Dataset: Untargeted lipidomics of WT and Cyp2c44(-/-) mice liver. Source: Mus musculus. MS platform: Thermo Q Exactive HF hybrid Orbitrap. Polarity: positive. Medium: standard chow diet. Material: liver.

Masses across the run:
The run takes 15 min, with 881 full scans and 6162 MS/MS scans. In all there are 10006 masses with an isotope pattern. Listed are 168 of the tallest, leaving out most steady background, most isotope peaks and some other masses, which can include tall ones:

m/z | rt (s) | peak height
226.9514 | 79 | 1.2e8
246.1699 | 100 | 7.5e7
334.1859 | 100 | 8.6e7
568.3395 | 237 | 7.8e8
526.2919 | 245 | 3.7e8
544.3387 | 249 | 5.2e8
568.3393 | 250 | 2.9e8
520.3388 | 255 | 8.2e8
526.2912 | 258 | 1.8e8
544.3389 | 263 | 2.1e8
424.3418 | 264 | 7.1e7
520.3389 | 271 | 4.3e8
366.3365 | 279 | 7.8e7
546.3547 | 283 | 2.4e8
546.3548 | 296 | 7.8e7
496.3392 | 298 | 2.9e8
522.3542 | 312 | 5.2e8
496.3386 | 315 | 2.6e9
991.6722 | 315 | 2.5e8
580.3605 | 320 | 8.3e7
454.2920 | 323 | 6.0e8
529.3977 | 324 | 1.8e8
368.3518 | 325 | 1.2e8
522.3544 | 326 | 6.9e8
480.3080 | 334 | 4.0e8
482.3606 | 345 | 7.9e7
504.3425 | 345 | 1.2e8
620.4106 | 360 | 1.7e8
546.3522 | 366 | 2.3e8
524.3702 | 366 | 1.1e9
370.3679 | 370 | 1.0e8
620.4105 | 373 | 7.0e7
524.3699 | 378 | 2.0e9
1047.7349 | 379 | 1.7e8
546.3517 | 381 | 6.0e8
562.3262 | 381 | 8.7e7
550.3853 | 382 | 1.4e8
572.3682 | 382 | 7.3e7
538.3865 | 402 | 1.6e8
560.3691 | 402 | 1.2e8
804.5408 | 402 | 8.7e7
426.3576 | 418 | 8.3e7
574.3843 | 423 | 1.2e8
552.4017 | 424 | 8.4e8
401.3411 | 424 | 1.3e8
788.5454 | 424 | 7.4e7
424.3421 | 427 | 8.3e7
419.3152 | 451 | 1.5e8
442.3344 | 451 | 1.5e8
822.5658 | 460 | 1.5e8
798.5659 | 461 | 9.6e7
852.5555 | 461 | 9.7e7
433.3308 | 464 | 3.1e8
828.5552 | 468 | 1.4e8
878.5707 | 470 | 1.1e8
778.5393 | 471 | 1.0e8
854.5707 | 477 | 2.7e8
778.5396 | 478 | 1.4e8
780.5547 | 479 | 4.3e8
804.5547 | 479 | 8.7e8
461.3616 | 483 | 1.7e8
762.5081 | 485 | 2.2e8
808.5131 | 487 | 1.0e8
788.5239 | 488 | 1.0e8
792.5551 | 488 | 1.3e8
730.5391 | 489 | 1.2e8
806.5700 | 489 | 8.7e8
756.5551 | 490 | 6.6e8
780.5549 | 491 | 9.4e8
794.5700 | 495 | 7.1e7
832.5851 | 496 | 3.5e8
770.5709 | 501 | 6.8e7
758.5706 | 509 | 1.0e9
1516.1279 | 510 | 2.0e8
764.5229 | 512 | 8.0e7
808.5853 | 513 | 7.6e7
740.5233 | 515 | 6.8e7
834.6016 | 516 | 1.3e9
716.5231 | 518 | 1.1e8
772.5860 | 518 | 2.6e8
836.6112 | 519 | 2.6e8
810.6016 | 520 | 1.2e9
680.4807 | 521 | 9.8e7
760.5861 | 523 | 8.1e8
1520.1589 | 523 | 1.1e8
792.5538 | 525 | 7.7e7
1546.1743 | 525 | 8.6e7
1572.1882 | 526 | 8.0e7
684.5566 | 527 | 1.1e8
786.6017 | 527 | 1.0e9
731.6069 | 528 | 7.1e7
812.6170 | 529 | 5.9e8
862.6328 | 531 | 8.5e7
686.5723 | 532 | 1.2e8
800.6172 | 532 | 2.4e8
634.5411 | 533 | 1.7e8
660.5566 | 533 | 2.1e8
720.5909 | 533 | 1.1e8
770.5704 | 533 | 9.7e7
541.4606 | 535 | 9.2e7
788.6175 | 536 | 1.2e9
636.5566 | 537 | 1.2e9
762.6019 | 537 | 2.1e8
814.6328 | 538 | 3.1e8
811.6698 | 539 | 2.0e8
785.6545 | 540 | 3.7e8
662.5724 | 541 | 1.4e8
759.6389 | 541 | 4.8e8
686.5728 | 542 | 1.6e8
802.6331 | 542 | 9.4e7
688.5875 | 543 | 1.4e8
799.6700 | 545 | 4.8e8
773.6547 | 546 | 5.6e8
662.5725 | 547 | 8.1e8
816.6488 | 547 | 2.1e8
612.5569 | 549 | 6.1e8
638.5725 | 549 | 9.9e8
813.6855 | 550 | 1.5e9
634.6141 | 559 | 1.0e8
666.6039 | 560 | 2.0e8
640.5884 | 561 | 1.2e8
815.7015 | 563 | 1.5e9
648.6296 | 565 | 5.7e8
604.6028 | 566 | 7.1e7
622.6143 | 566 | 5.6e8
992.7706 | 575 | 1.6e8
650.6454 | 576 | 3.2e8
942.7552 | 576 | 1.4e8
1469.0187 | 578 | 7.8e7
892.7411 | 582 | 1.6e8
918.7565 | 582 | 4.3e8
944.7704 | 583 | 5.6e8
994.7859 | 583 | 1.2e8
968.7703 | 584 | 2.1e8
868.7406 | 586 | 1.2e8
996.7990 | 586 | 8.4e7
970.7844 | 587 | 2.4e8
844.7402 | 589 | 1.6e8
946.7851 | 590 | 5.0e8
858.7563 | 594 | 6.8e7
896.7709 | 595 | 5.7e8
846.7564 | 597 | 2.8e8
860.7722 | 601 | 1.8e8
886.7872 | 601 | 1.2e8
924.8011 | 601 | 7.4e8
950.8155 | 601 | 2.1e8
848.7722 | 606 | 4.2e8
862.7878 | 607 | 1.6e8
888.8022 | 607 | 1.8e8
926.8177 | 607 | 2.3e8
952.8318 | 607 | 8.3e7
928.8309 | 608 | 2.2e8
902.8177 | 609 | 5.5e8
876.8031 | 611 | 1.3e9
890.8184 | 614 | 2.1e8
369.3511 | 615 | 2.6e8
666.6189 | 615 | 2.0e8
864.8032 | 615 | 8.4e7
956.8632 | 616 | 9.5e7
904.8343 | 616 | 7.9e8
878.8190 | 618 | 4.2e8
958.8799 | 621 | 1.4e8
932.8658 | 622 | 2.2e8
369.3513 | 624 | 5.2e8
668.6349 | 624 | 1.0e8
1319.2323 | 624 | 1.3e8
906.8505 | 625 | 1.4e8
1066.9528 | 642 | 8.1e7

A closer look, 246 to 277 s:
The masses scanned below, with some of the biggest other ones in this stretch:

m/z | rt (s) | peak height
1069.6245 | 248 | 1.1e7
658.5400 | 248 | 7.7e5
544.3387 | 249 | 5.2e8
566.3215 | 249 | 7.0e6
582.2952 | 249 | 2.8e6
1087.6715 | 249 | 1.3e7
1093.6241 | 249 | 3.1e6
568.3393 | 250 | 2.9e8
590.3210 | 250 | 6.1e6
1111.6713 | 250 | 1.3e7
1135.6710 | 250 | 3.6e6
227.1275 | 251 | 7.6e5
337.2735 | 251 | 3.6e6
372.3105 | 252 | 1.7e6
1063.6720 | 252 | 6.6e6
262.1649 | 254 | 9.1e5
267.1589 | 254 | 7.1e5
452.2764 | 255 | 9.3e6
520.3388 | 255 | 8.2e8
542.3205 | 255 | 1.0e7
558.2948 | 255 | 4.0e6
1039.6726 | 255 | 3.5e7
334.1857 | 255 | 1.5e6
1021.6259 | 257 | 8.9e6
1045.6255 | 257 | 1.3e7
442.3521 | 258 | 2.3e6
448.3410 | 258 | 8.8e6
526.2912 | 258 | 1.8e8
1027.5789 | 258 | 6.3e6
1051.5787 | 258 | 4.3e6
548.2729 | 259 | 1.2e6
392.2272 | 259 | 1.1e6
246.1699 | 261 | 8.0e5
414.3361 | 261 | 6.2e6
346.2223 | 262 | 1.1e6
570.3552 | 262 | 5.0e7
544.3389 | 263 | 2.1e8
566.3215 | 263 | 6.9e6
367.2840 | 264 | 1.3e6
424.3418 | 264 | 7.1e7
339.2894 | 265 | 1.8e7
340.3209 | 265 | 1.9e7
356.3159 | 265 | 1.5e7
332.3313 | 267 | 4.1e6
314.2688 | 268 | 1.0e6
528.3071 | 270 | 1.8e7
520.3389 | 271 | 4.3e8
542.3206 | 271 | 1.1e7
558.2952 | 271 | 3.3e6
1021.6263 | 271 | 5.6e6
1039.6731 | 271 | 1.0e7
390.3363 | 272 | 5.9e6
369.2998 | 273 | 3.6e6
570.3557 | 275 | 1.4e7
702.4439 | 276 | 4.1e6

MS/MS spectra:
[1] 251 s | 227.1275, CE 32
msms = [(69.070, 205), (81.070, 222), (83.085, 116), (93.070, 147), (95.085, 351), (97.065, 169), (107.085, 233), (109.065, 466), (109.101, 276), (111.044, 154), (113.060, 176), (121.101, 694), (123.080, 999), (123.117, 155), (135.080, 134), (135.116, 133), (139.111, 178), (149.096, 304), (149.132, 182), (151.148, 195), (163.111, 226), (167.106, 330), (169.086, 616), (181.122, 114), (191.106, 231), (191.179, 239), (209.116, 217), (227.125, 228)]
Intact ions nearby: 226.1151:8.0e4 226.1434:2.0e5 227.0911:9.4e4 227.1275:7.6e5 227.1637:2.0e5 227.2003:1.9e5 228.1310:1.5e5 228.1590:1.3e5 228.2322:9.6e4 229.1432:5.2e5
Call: Composition C12H19O4+; not identified further. Estimated probability 0.99.
Fragment ions: 227.125: C12H19O4+ (precursor); 209.116: C12H17O3+ (loss of H2O); 191.106: C12H15O2+ (loss of 2 H2O); 181.122: C11H17O2+ (loss of CH2O2); 169.086: C9H13O3+ (loss of C3H6O); 167.106: C10H15O2+ (loss of C2H4O2); 163.111: C11H15O+ (loss of CH2O2 + H2O); 149.132: C11H17+ (loss of CH2O4); 149.096: C10H13O+ (loss of C2H6O3); 139.111: C9H15O+ (loss of C3H4O3); 135.116: C10H15+ (loss of C2H4O4); 135.080: C9H11O+ (loss of C3H8O3); 113.060: C6H9O2+; 111.044: C6H7O2+; 109.101: C8H13+; 109.065: C7H9O+; 107.085: C8H11+; 97.065: C6H9O+; 95.085: C7H11+; 93.070: C7H9+; 83.085: C6H11+; 81.070: C6H9+; 69.070: C5H9+

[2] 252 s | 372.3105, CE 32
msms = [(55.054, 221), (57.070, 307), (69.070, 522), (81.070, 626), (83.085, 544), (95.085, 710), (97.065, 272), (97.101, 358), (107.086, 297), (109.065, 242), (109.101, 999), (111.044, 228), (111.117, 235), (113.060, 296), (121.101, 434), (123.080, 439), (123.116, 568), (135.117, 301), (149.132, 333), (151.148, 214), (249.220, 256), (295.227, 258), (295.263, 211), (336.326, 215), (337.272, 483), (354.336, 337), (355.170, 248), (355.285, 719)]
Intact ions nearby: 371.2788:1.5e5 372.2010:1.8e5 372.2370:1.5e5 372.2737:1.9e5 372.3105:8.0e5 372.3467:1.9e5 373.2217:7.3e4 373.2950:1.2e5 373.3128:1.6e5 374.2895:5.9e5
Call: Composition C21H42NO4+; not identified further. Estimated probability 1.00.
Fragment ions: 355.285: C21H39O4+ (loss of NH3); 337.272: C21H37O3+ (loss of H2O + NH3); 295.263: C19H35O2+ (loss of C2H7NO2); 295.227: C18H31O3+; 151.148: C11H19+; 149.132: C11H17+; 135.117: C10H15+; 113.060: C6H9O2+; 111.117: C8H15+; 111.044: C6H7O2+; 109.101: C8H13+; 109.065: C7H9O+; 107.086: C8H11+; 97.101: C7H13+; 97.065: C6H9O+; 95.085: C7H11+; 83.085: C6H11+; 81.070: C6H9+; 69.070: C5H9+; 57.070: C4H9+; 55.054: C4H7+

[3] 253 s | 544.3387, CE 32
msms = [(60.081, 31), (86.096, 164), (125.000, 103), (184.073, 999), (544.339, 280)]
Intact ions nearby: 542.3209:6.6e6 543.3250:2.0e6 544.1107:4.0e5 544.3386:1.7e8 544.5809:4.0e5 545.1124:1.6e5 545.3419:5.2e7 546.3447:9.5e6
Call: A weak lead: LPC 20:4, C28H50NO7P, [M+H]+. Estimated probability 0.53.
Fragment ions: 544.339: C28H51NO7P+ (precursor); 184.073: C5H15NO4P+; 125.000: C2H6O4P+; 86.096: C5H12N+

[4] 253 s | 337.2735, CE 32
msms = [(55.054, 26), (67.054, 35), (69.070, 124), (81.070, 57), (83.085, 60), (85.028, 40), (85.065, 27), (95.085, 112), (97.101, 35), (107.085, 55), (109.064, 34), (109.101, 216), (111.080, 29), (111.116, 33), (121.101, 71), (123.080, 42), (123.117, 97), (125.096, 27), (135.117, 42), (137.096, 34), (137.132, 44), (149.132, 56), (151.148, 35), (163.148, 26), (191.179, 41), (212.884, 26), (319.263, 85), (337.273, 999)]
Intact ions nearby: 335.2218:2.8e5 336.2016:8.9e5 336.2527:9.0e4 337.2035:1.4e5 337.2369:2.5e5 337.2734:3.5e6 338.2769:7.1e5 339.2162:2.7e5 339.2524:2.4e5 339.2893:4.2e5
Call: Level 3: related to FA 18:2, with +C3H4O (+56.0262 Da). Likely C21H36O3, observed as [M+H]+. The scaffold is a hypothesis.
Fragment ions: 337.273: C21H37O3+ (precursor); 319.263: C21H35O2+ (loss of H2O); 163.148: C12H19+; 151.148: C11H19+; 149.132: C11H17+; 137.132: C10H17+; 137.096: C9H13O+; 135.117: C10H15+; 125.096: C8H13O+; 111.116: C8H15+; 111.080: C7H11O+; 109.101: C8H13+; 107.085: C8H11+; 97.101: C7H13+; 95.085: C7H11+; 83.085: C6H11+; 81.070: C6H9+; 69.070: C5H9+; 67.054: C5H7+

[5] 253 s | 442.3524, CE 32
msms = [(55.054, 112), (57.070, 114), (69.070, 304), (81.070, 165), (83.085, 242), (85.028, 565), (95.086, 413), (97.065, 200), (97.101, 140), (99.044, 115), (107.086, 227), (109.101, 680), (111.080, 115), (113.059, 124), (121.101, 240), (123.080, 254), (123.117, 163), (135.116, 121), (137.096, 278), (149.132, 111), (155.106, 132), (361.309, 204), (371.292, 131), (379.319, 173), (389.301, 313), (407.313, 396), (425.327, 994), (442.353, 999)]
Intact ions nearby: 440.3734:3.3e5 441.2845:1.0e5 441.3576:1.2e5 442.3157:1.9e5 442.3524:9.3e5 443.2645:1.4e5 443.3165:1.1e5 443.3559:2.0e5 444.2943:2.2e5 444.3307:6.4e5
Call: [M+H]+ of CAR 18:1;O, C25H47NO5 (rule-based lipid annotation).
Fragment ions: 442.353: C25H48NO5+ (precursor); 425.327: C25H45O5+ (loss of NH3); 407.313: C25H43O4+ (loss of H2O + NH3); 379.319: C24H43O3+ (loss of CH5NO2); 371.292: C25H39O2+; 361.309: C24H41O2+; 155.106: C9H15O2+; 149.132: C11H17+; 137.096: C9H13O+; 135.116: C10H15+; 113.059: C6H9O2+; 111.080: C7H11O+; 109.101: C8H13+; 107.086: C8H11+; 99.044: C5H7O2+; 97.101: C7H13+; 97.065: C6H9O+; 95.086: C7H11+; 85.028: C4H5O2+; 83.085: C6H11+; 81.070: C6H9+; 69.070: C5H9+; 57.070: C4H9+; 55.054: C4H7+

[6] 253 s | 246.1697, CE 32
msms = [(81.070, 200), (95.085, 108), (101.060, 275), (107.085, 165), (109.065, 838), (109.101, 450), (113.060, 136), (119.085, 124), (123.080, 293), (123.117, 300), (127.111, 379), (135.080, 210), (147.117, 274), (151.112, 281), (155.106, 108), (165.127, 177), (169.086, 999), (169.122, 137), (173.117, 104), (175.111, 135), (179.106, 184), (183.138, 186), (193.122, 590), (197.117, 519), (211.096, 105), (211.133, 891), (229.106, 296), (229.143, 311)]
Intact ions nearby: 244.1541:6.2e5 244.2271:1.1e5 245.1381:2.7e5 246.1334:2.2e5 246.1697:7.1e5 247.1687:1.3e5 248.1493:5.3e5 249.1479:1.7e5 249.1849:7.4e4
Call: Composition C12H24NO4+; not identified further. Estimated probability 1.00.
Fragment ions: 229.143: C12H21O4+ (loss of NH3); 211.133: C12H19O3+ (loss of H2O + NH3); 197.117: C11H17O3+; 193.122: C12H17O2+ (loss of 2 H2O + NH3); 183.138: C11H19O2+ (loss of CH5NO2); 179.106: C11H15O2+; 175.111: C12H15O+; 173.117: C9H17O3+ (loss of C3H7NO); 169.122: C10H17O2+ (loss of C2H7NO2); 169.086: C9H13O3+; 165.127: C11H17O+; 155.106: C9H15O2+ (loss of C3H9NO2); 151.112: C10H15O+; 147.117: C11H15+; 135.080: C9H11O+; 127.111: C8H15O+; 119.085: C9H11+; 113.060: C6H9O2+; 109.101: C8H13+; 109.065: C7H9O+; 107.085: C8H11+; 101.060: C5H9O2+; 95.085: C7H11+; 81.070: C6H9+

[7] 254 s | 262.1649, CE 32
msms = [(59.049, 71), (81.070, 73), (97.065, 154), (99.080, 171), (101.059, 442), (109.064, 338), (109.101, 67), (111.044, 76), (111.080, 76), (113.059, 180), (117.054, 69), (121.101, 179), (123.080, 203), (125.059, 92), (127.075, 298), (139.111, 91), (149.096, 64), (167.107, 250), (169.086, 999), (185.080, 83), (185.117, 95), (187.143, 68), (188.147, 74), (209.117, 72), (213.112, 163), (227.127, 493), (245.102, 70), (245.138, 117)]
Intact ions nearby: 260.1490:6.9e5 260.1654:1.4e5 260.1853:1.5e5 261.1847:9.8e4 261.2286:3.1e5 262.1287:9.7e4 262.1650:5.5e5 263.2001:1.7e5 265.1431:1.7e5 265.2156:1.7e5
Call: Composition C12H24NO5+; not identified further. Estimated probability 1.00.
Fragment ions: 245.138: C12H21O5+ (loss of NH3); 227.127: C12H19O4+ (loss of H2O + NH3); 213.112: C11H17O4+; 209.117: C12H17O3+ (loss of 2 H2O + NH3); 185.117: C10H17O3+ (loss of C2H7NO2); 185.080: C9H13O4+; 169.086: C9H13O3+; 167.107: C10H15O2+; 149.096: C10H13O+; 139.111: C9H15O+; 127.075: C7H11O2+; 125.059: C7H9O2+; 117.054: C5H9O3+; 113.059: C6H9O2+; 111.080: C7H11O+; 111.044: C6H7O2+; 109.101: C8H13+; 109.064: C7H9O+; 101.059: C5H9O2+; 99.080: C6H11O+; 97.065: C6H9O+; 81.070: C6H9+; 59.049: C3H7O+

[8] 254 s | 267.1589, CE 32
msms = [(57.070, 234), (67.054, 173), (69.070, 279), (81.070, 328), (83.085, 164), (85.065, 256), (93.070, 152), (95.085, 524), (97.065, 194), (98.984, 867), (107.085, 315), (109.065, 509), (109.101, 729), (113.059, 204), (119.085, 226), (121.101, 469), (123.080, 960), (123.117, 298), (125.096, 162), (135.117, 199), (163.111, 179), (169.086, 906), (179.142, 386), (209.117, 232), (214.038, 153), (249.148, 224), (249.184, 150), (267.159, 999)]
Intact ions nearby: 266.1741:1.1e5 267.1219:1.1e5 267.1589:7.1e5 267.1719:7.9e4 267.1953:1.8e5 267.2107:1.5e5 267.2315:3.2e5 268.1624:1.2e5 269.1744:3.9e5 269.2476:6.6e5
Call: Composition C15H23O4+; not identified further. Estimated probability 0.99.
Fragment ions: 267.159: C15H23O4+ (precursor); 249.148: C15H21O3+ (loss of H2O); 209.117: C12H17O3+ (loss of C3H6O); 179.142: C12H19O+ (loss of C3H4O3); 169.086: C9H13O3+ (loss of C6H10O); 163.111: C11H15O+; 135.117: C10H15+; 125.096: C8H13O+; 119.085: C9H11+; 113.059: C6H9O2+; 109.101: C8H13+; 109.065: C7H9O+; 107.085: C8H11+; 97.065: C6H9O+; 95.085: C7H11+; 93.070: C7H9+; 85.065: C5H9O+; 83.085: C6H11+; 81.070: C6H9+; 69.070: C5H9+; 67.054: C5H7+; 57.070: C4H9+

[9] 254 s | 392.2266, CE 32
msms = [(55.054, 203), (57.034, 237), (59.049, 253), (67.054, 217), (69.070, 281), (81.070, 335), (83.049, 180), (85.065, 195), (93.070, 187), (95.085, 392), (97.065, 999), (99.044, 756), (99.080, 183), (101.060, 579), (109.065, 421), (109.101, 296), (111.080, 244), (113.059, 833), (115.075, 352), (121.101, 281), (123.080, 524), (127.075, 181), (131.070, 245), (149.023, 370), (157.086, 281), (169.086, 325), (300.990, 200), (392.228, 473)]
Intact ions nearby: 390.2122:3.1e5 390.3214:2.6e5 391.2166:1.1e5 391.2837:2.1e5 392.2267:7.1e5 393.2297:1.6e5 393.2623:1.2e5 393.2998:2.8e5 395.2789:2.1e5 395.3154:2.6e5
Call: Likely formula C18H30O8 ([M+NH4]+, ion C18H34NO8+). Estimated probability 0.95.
Fragment ions: 392.228: C18H34NO8+ (precursor); 169.086: C9H13O3+; 157.086: C8H13O3+; 149.023: C8H5O3+; 131.070: C6H11O3+; 127.075: C7H11O2+; 115.075: C6H11O2+; 113.059: C6H9O2+; 111.080: C7H11O+; 109.101: C8H13+; 109.065: C7H9O+; 101.060: C5H9O2+; 99.080: C6H11O+; 99.044: C5H7O2+; 97.065: C6H9O+; 95.085: C7H11+; 93.070: C7H9+; 85.065: C5H9O+; 83.049: C5H7O+; 81.070: C6H9+; 69.070: C5H9+; 67.054: C5H7+; 59.049: C3H7O+; 57.034: C3H5O+; 55.054: C4H7+

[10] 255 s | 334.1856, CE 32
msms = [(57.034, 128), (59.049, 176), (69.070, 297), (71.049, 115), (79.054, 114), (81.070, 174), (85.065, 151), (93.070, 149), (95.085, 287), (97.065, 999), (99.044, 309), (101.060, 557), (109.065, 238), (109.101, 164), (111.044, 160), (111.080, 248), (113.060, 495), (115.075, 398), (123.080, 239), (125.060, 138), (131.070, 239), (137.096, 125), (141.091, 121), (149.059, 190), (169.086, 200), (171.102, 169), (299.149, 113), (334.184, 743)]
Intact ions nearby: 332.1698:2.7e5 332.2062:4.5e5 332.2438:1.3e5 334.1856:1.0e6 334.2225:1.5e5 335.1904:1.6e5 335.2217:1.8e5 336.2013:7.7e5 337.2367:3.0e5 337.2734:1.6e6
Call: Composition C15H28NO7+; not identified further. Estimated probability 0.98.
Fragment ions: 334.184: C15H28NO7+ (precursor); 299.149: C15H23O6+ (loss of H2O + NH3); 171.102: C9H15O3+; 169.086: C9H13O3+; 149.059: C9H9O2+; 141.091: C8H13O2+; 137.096: C9H13O+; 131.070: C6H11O3+; 125.060: C7H9O2+; 115.075: C6H11O2+; 113.060: C6H9O2+; 111.080: C7H11O+; 111.044: C6H7O2+; 109.101: C8H13+; 109.065: C7H9O+; 101.060: C5H9O2+; 99.044: C5H7O2+; 97.065: C6H9O+; 95.085: C7H11+; 93.070: C7H9+; 85.065: C5H9O+; 81.070: C6H9+; 79.054: C6H7+; 71.049: C4H7O+; 69.070: C5H9+; 59.049: C3H7O+; 57.034: C3H5O+

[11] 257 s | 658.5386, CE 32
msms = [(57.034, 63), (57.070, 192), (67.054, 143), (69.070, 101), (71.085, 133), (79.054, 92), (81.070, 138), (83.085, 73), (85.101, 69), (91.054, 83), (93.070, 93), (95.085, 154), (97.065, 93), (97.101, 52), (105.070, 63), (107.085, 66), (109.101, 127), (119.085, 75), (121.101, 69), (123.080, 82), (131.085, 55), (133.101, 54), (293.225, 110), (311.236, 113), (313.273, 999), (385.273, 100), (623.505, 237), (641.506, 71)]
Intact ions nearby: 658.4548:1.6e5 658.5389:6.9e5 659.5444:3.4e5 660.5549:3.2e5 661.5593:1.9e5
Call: Lipid: DG 16:0_22:6 (C41H68O5, [M+NH4]+). Chain lengths come from the fragments; sn-positions and double-bond positions are open.
Fragment ions: 623.505: C41H67O4+ (loss of H2O + NH3); 385.273: C25H37O3+; 313.273: C19H37O3+; 311.236: C22H31O+; 293.225: C22H29+; 133.101: C10H13+; 131.085: C10H11+; 119.085: C9H11+; 109.101: C8H13+; 107.085: C8H11+; 105.070: C8H9+; 97.101: C7H13+; 97.065: C6H9O+; 95.085: C7H11+; 93.070: C7H9+; 91.054: C7H7+; 85.101: C6H13+; 83.085: C6H11+; 81.070: C6H9+; 79.054: C6H7+; 71.085: C5H11+; 69.070: C5H9+; 67.054: C5H7+; 57.070: C4H9+; 57.034: C3H5O+

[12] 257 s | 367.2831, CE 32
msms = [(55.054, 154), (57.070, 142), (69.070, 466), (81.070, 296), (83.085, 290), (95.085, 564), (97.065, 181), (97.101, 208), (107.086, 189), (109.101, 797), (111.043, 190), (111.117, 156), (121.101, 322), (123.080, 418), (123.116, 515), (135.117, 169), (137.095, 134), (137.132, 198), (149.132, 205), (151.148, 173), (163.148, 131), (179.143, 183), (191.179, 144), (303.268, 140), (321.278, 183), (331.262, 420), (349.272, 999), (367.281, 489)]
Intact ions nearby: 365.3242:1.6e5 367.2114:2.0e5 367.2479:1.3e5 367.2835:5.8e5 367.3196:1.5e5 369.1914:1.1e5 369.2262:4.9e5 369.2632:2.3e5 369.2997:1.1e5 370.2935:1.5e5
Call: Level 3: related to the [M+H-2H2O]+ ion of bempedoic acid, CC(C)(CCCCCC(O)CCCCCC(C)(C)C(=O)O)C(=O)O, with +C3H6O (+58.0419 Da). Ion formula C22H39O4+. The formula is firmer than the structure.
Fragment ions: 367.281: C22H39O4+ (precursor); 349.272: C22H37O3+ (loss of H2O); 331.262: C22H35O2+ (loss of 2 H2O); 321.278: C21H37O2+ (loss of CH2O2); 303.268: C21H35O+ (loss of CH2O2 + H2O); 179.143: C12H19O+; 163.148: C12H19+; 151.148: C11H19+; 149.132: C11H17+; 137.132: C10H17+; 137.095: C9H13O+; 135.117: C10H15+; 111.117: C8H15+; 109.101: C8H13+; 107.086: C8H11+; 97.101: C7H13+; 95.085: C7H11+; 83.085: C6H11+; 81.070: C6H9+; 69.070: C5H9+; 57.070: C4H9+; 55.054: C4H7+

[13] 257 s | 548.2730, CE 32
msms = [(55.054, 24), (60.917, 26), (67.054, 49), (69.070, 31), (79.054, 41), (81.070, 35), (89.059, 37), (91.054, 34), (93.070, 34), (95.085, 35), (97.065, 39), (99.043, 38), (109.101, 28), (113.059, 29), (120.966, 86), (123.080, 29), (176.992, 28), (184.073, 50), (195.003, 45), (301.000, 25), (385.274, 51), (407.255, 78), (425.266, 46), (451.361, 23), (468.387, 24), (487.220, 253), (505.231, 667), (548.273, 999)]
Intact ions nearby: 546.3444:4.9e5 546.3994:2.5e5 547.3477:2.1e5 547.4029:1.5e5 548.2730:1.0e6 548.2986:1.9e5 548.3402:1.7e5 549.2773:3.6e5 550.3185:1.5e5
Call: Composition C27H44NNaO7P+; not identified further. Estimated probability 0.94. Likely class: Glycerophospholipids.
Fragment ions: 548.273: C27H44NNaO7P+ (precursor); 505.231: C25H39NaO7P+ (loss of C2H5N); 487.220: C25H37NaO6P+ (loss of C2H7NO); 407.255: C25H36NaO3+; 385.274: C25H37O3+; 195.003: C3H9NaO6P+; 176.992: C3H7NaO5P+; 113.059: C6H9O2+; 109.101: C8H13+; 99.043: C5H7O2+; 97.065: C6H9O+; 95.085: C7H11+; 93.070: C7H9+; 91.054: C7H7+; 81.070: C6H9+; 79.054: C6H7+; 69.070: C5H9+; 67.054: C5H7+

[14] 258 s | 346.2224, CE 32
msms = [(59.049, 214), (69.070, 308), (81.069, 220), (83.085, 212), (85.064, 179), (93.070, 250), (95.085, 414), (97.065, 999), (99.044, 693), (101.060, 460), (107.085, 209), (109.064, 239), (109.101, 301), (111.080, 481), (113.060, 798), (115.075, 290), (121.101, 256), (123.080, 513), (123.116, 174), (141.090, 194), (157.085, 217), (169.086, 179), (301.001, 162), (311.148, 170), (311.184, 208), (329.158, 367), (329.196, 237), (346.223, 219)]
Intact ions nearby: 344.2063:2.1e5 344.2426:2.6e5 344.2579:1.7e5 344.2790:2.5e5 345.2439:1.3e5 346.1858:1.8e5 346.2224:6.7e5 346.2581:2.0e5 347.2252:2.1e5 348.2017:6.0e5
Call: Likely formula C17H28O6 ([M+NH4]+, ion C17H32NO6+). Estimated probability 0.87.
Fragment ions: 346.223: C17H32NO6+ (precursor); 329.196: C17H29O6+ (loss of NH3); 311.184: C17H27O5+ (loss of H2O + NH3); 169.086: C9H13O3+; 157.085: C8H13O3+; 141.090: C8H13O2+; 115.075: C6H11O2+; 113.060: C6H9O2+; 111.080: C7H11O+; 109.101: C8H13+; 109.064: C7H9O+; 107.085: C8H11+; 101.060: C5H9O2+; 99.044: C5H7O2+; 97.065: C6H9O+; 95.085: C7H11+; 93.070: C7H9+; 85.064: C5H9O+; 83.085: C6H11+; 81.069: C6H9+; 69.070: C5H9+; 59.049: C3H7O+

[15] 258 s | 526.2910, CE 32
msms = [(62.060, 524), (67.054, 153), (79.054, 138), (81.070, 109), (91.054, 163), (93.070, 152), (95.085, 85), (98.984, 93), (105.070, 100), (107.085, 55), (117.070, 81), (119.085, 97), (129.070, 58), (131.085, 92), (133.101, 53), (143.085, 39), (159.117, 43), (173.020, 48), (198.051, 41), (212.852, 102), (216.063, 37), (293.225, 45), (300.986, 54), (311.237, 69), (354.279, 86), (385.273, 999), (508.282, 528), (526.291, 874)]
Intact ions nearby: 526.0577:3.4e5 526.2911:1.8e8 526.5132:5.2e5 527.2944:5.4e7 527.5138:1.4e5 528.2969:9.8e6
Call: Appears at about the same time as scan 13, and together they fit one molecule, C27H44NO7P, as [M+Na]+ there and [M+H]+ here. [M+H]+ of LPE 22:6, C27H44NO7P (rule-based lipid annotation). The chain is known only by its carbons and double bonds.
Fragment ions: 526.291: C27H45NO7P+ (precursor); 508.282: C27H43NO6P+ (loss of H2O); 385.273: C25H37O3+; 354.279: C24H36NO+; 311.237: C22H31O+; 198.051: C5H13NO5P+; 173.020: C3H10O6P+; 159.117: C12H15+; 133.101: C10H13+; 131.085: C10H11+; 129.070: C10H9+; 119.085: C9H11+; 117.070: C9H9+; 107.085: C8H11+; 105.070: C8H9+; 98.984: H4O4P+; 95.085: C7H11+; 93.070: C7H9+; 91.054: C7H7+; 81.070: C6H9+; 79.054: C6H7+; 67.054: C5H7+; 62.060: C2H8NO+

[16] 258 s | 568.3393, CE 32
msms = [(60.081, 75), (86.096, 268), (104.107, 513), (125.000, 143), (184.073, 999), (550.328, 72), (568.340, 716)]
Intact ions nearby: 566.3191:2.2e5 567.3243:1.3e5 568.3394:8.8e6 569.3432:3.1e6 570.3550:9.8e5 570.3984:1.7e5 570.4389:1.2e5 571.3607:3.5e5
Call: Level 3: LPC 22:6 | C30H50NO7P | [M+H]+.
Fragment ions: 568.340: C30H51NO7P+ (precursor); 550.328: C30H49NO6P+ (loss of H2O); 184.073: C5H15NO4P+; 125.000: C2H6O4P+; 104.107: C5H14NO+; 86.096: C5H12N+; 60.081: C3H10N+

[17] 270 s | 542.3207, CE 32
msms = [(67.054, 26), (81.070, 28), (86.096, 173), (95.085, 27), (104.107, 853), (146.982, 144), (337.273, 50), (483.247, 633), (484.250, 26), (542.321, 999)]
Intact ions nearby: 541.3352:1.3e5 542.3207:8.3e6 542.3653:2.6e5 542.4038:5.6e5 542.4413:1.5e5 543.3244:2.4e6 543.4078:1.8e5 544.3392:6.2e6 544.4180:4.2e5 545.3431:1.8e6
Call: Likely formula C26H50NO7P ([M+Na]+, ion C26H50NNaO7P+). Estimated probability 0.96.
Fragment ions: 542.321: C26H50NNaO7P+ (precursor); 483.247: C23H41NaO7P+ (loss of C3H9N); 146.982: C2H5NaO4P+; 104.107: C5H14NO+; 86.096: C5H12N+

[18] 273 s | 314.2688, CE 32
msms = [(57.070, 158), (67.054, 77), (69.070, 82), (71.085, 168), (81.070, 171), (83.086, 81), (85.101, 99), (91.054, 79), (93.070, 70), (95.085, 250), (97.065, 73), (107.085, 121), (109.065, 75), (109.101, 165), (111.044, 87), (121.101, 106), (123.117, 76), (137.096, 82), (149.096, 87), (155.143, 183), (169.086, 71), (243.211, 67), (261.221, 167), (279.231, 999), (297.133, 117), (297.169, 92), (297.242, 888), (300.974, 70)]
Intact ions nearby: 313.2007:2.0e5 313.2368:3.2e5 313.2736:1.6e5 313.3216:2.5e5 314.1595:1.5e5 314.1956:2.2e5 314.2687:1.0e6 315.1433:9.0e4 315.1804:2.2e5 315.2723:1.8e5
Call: Composition C18H36NO3+; not identified further. Estimated probability 1.00.
Fragment ions: 297.242: C18H33O3+ (loss of NH3); 279.231: C18H31O2+ (loss of H2O + NH3); 261.221: C18H29O+ (loss of 2 H2O + NH3); 243.211: C18H27+; 169.086: C9H13O3+; 155.143: C10H19O+; 149.096: C10H13O+; 137.096: C9H13O+; 111.044: C6H7O2+; 109.101: C8H13+; 109.065: C7H9O+; 107.085: C8H11+; 97.065: C6H9O+; 95.085: C7H11+; 93.070: C7H9+; 91.054: C7H7+; 85.101: C6H13+; 83.086: C6H11+; 81.070: C6H9+; 71.085: C5H11+; 69.070: C5H9+; 67.054: C5H7+; 57.070: C4H9+

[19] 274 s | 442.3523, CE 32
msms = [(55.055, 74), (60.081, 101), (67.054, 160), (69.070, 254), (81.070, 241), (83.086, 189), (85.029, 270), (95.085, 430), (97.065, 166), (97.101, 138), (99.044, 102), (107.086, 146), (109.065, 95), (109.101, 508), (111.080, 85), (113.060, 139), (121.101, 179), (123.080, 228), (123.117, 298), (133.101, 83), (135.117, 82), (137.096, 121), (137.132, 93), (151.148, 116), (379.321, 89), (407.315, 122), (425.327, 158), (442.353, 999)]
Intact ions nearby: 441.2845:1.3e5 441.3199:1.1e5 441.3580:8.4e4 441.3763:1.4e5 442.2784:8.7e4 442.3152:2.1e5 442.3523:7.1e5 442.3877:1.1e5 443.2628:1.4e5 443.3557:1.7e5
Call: Level 3: CAR 18:1;O | C25H47NO5 | [M+H]+. Only the carbons, unsaturation and extra oxygens of the chain are known.
Fragment ions: 442.353: C25H48NO5+ (precursor); 425.327: C25H45O5+ (loss of NH3); 407.315: C25H43O4+ (loss of H2O + NH3); 379.321: C24H43O3+ (loss of CH5NO2); 151.148: C11H19+; 137.132: C10H17+; 137.096: C9H13O+; 135.117: C10H15+; 133.101: C10H13+; 113.060: C6H9O2+; 111.080: C7H11O+; 109.101: C8H13+; 109.065: C7H9O+; 107.086: C8H11+; 99.044: C5H7O2+; 97.101: C7H13+; 97.065: C6H9O+; 95.085: C7H11+; 85.029: C4H5O2+; 83.086: C6H11+; 81.070: C6H9+; 69.070: C5H9+; 67.054: C5H7+; 60.081: C3H10N+; 55.055: C4H7+

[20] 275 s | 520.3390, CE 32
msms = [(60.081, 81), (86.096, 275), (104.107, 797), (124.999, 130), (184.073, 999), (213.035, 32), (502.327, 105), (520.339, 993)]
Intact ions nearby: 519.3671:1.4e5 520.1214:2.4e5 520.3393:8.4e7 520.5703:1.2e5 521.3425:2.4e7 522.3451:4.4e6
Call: Appears at about the same time as scan 17, and together they fit one molecule, C26H50NO7P, as [M+Na]+ there and [M+H]+ here. lysophosphatidylcholine; LPC 18:2; C26H50NO7P; [M+H]+.
Fragment ions: 520.339: C26H51NO7P+ (precursor); 502.327: C26H49NO6P+ (loss of H2O); 184.073: C5H15NO4P+; 124.999: C2H6O4P+; 104.107: C5H14NO+; 86.096: C5H12N+; 60.081: C3H10N+

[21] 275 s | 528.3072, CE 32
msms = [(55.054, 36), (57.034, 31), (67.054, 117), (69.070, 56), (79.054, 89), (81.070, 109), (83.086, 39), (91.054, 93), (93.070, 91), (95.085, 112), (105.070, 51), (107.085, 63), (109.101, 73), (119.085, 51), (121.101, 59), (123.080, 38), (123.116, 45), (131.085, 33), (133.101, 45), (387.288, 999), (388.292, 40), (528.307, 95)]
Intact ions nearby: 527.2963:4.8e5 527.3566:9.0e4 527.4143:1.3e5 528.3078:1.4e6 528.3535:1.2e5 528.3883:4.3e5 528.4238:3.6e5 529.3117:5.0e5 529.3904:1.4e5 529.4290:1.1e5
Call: lysophosphatidylethanolamine; LPE 22:5; C27H46NO7P; [M+H]+.
Fragment ions: 528.307: C27H47NO7P+ (precursor); 387.288: C25H39O3+; 133.101: C10H13+; 119.085: C9H11+; 109.101: C8H13+; 107.085: C8H11+; 105.070: C8H9+; 95.085: C7H11+; 93.070: C7H9+; 91.054: C7H7+; 81.070: C6H9+; 79.054: C6H7+; 69.070: C5H9+; 67.054: C5H7+

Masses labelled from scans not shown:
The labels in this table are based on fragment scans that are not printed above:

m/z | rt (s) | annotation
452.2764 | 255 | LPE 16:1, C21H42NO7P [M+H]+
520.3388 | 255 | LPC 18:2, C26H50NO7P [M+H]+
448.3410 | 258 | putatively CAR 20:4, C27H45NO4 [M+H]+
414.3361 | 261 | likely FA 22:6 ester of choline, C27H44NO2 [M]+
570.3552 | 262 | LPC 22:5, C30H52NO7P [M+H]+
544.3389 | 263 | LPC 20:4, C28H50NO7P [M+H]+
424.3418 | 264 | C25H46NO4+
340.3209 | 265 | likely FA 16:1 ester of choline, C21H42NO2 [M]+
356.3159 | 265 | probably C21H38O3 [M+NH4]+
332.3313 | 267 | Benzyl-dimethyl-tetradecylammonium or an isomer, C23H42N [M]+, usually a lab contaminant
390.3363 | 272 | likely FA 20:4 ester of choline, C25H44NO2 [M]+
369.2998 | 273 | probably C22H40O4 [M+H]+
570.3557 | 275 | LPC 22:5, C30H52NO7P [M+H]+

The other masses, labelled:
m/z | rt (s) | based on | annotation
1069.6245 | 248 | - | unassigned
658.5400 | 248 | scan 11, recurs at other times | DG 16:0_22:6, C41H68O5 [M+NH4]+ (perhaps background, or a peak's tail)
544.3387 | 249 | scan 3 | tentatively LPC 20:4, C28H50NO7P [M+H]+
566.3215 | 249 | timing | probably [M+Na]+ of the molecule that gives 544.3387 (tentatively LPC 20:4)
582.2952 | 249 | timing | probably [M+K]+ of the molecule that gives 544.3387 (tentatively LPC 20:4)
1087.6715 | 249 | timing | probably [2M+H]+ of the molecule that gives 544.3387 (tentatively LPC 20:4)
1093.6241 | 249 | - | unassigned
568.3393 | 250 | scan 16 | LPC 22:6, C30H50NO7P [M+H]+
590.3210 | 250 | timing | probably [M+Na]+ of the molecule that gives 568.3393 (LPC 22:6)
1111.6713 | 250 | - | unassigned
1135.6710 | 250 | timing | probably [2M+H]+ of the molecule that gives 568.3393 (LPC 22:6)
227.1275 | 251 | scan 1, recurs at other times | C12H19O4+ (perhaps background, or a peak's tail)
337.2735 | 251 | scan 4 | probably C21H36O3 [M+H]+
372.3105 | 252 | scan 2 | C21H42NO4+
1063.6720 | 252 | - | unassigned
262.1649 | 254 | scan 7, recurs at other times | C12H24NO5+ (perhaps background, or a peak's tail)
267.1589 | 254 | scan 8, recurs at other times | C15H23O4+ (perhaps background, or a peak's tail)
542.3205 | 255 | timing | probably [M+Na]+ of the molecule that gives 520.3388 (LPC 18:2)
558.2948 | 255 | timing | probably [M+K]+ of the molecule that gives 520.3388 (LPC 18:2)
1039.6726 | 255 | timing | probably [2M+H]+ of the molecule that gives 520.3388 (LPC 18:2)
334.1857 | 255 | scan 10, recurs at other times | C15H28NO7+ (perhaps background, or a peak's tail)
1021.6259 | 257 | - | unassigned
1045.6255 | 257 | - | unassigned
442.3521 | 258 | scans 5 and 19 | CAR 18:1;O, C25H47NO5 [M+H]+
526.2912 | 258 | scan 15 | LPE 22:6, C27H44NO7P [M+H]+
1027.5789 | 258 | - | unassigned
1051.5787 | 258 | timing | probably [2M+H]+ of the molecule that gives 526.2912 (LPE 22:6)
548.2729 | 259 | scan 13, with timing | probably [M+Na]+ of the molecule that gives 526.2912 (LPE 22:6)
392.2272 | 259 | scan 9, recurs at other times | probably C18H30O8 [M+NH4]+ (perhaps background, or a peak's tail)
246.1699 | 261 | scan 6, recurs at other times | C12H24NO4+ (perhaps background, or a peak's tail)
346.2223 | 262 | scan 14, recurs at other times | probably C17H28O6 [M+NH4]+ (perhaps background, or a peak's tail)
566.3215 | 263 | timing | probably [M+Na]+ of the molecule that gives 544.3389 (LPC 20:4)
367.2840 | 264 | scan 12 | C22H39O4+
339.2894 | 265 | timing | probably [M+H]+ of the molecule that gives 356.3159 (C21H38O3)
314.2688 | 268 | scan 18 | C18H36NO3+
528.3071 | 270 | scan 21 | LPE 22:5, C27H46NO7P [M+H]+
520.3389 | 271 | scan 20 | LPC 18:2, C26H50NO7P [M+H]+
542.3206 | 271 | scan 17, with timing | probably [M+Na]+ of the molecule that gives 520.3389 (LPC 18:2)
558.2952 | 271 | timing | probably [M+K]+ of the molecule that gives 520.3389 (LPC 18:2)
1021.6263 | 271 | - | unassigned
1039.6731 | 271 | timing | probably [2M+H]+ of the molecule that gives 520.3389 (LPC 18:2)
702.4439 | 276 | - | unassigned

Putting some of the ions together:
- At 249 s, 4 masses probably come from one molecule, tentatively LPC 20:4 (C28H50NO7P): 544.3387 [M+H]+, 566.3215 [M+Na]+, 582.2952 [M+K]+ and 1087.6715 [2M+H]+.
- At 250 s, 3 masses probably come from one molecule, LPC 22:6 (C30H50NO7P): 568.3393 [M+H]+, 590.3210 [M+Na]+ and 1135.6710 [2M+H]+.
- At 255 s, 4 masses probably come from one molecule, LPC 18:2 (C26H50NO7P): 520.3388 [M+H]+, 542.3205 [M+Na]+, 558.2948 [M+K]+ and 1039.6726 [2M+H]+.
- At 258 s, 3 masses probably come from one molecule, LPE 22:6 (C27H44NO7P): 526.2912 [M+H]+, 548.2729 [M+Na]+ and 1051.5787 [2M+H]+.
- At 263 s, 2 masses probably come from one molecule, LPC 20:4 (C28H50NO7P): 544.3389 [M+H]+ and 566.3215 [M+Na]+.
- At 265 s, 2 masses probably come from one molecule, C21H38O3: 356.3159 [M+NH4]+ and 339.2894 [M+H]+.
- At 271 s, 4 masses probably come from one molecule, LPC 18:2 (C26H50NO7P): 520.3389 [M+H]+, 542.3206 [M+Na]+, 558.2952 [M+K]+ and 1039.6731 [2M+H]+.